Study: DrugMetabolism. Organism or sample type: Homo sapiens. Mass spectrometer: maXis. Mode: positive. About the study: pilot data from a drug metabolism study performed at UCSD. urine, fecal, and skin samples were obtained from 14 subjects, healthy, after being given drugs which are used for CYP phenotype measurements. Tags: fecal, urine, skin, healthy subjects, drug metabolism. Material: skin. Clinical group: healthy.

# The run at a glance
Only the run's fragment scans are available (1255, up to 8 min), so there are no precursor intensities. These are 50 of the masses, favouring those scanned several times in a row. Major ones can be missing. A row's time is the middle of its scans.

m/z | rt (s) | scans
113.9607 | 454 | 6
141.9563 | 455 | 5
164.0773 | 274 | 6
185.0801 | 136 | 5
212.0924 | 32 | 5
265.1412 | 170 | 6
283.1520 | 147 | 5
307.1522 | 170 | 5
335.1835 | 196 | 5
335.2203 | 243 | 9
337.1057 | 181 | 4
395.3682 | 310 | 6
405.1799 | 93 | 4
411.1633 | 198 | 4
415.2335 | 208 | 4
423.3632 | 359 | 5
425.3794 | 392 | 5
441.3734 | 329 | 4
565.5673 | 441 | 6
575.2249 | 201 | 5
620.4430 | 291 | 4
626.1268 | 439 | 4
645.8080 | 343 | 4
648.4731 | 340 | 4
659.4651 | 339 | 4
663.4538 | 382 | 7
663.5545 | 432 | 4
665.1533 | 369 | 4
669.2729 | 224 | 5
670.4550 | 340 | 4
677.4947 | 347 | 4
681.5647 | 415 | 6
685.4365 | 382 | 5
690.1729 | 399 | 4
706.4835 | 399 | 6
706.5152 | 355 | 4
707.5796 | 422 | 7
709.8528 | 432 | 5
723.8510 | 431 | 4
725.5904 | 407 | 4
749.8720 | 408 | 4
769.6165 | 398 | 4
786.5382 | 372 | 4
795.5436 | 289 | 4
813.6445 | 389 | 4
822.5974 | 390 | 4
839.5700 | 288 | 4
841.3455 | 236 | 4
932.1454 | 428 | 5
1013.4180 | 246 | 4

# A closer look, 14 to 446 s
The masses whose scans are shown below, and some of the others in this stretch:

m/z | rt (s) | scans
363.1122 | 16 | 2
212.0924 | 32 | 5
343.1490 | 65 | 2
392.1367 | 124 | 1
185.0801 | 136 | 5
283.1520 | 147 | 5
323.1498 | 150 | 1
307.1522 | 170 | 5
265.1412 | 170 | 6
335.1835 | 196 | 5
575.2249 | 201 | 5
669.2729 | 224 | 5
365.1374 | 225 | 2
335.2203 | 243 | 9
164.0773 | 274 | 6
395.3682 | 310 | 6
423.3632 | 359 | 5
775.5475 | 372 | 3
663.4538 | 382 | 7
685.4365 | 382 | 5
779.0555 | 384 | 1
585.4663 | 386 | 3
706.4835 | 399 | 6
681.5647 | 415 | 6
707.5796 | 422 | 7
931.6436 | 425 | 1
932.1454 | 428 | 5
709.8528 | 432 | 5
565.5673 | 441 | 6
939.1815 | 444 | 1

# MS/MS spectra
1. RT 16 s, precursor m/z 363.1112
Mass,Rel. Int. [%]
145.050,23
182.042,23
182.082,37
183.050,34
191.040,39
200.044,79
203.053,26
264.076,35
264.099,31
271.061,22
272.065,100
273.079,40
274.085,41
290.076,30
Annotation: Ranked ion formulas (unconfirmed): C16H19N4O4S+ 0.26.

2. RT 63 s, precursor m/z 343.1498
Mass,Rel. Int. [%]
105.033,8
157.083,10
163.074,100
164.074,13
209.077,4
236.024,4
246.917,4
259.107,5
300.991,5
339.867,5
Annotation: [M+H]+ of C20H22O5; best candidate, uncertain: Di(propylene glycol) dibenzoate, CC(COCC(C)OC(=O)c1ccccc1)OC(=O)c1ccccc1. A better scan would help confirm this.
Peak assignments:
105.033: C7H5O+
163.074: C10H11O2+
Ranked candidates for C20H22O5 [M+H]+:
Di(propylene glycol) dibenzoate, CC(COCC(C)OC(=O)c1ccccc1)OC(=O)c1ccccc1, p=54%
2-(2-benzoyloxypropoxy)propyl benzoate, CC(COC(=O)c1ccccc1)OCC(C)OC(=O)c1ccccc1, p=9%
3-(3-benzoyloxypropoxy)propyl benzoate, O=C(OCCCOCCCOC(=O)c1ccccc1)c1ccccc1, p=8%
2-(1-benzoyloxypropan-2-yloxy)propyl benzoate, CC(COC(=O)c1ccccc1)OC(C)COC(=O)c1ccccc1, p=7%
not listed, p=22%

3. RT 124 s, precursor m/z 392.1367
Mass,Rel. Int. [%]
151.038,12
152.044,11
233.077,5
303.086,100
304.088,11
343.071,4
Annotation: Ion formula probably C19H22NO8+.
Peak assignments:
151.038: C8H7O3+
233.077: C13H13O4+
303.086: C16H15O6+ loss of C3H7NO2

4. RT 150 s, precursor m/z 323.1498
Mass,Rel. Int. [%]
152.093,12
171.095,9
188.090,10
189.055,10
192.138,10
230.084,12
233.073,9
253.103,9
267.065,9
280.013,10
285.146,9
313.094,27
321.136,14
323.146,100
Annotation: Unassigned.

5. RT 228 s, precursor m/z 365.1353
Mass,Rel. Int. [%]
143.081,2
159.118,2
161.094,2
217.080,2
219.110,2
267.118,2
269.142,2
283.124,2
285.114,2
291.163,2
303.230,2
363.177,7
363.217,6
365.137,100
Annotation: Composition C20H22NaO5+; not identified further. Another ion of the same compound would help confirm this.

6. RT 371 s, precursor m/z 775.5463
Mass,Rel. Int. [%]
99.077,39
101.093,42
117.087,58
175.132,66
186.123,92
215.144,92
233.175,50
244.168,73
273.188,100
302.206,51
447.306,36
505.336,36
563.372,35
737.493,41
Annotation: Unknown.

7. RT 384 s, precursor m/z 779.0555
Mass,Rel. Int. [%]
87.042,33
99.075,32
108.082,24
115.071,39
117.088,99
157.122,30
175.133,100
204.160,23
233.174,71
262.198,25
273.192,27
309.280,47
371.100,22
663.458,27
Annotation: Low-mass fragments fit 87.042 C4H7O2+.

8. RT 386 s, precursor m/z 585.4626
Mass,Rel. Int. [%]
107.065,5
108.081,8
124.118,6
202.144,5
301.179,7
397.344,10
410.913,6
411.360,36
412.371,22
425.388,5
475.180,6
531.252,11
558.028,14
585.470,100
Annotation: Composition C32H66NaO7+; not identified further. Another ion of the same compound would help confirm this.

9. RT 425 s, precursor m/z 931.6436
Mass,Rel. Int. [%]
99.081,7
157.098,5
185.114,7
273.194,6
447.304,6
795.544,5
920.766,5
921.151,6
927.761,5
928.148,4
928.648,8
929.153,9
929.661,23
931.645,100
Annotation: No annotation.

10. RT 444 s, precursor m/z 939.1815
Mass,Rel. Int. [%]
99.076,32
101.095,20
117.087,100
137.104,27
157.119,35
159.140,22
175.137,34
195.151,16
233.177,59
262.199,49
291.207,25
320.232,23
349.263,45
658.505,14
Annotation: Unknown.

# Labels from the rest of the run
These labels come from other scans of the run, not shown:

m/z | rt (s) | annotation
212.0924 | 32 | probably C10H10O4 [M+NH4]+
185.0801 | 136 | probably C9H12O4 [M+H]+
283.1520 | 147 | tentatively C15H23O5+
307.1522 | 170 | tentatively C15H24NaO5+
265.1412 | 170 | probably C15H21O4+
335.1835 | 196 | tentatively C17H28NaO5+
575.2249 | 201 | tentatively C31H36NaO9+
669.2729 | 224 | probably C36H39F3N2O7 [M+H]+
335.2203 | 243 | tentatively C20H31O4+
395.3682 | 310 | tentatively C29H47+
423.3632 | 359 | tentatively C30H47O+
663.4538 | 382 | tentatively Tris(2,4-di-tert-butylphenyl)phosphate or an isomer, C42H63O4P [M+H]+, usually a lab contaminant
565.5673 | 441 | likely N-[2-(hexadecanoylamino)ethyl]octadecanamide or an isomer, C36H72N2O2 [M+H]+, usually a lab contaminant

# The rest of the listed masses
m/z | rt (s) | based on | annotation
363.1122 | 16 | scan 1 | not assigned
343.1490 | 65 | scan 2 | tentatively Di(propylene glycol) dibenzoate, C20H22O5 [M+H]+, usually a lab contaminant
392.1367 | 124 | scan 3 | tentatively C19H22NO8+
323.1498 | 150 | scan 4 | not assigned
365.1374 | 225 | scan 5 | probably C20H22NaO5+
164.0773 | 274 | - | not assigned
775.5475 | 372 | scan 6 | not assigned
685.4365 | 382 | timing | probably [M+Na]+ of the molecule that gives 663.4538 (tentatively Tris(2,4-di-tert-butylphenyl)phosphate or an isomer), usually a lab contaminant
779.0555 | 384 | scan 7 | not assigned
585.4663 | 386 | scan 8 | probably C32H66NaO7+
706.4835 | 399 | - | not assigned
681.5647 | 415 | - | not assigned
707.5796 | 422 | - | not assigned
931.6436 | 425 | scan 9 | not assigned
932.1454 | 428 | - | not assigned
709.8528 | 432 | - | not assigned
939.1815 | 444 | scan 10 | not assigned

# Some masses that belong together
- At 382 s, 2 masses probably come from one molecule, tentatively Tris(2,4-di-tert-butylphenyl)phosphate or an isomer (C42H63O4P), usually a lab contaminant: 663.4538 [M+H]+ and 685.4365 [M+Na]+.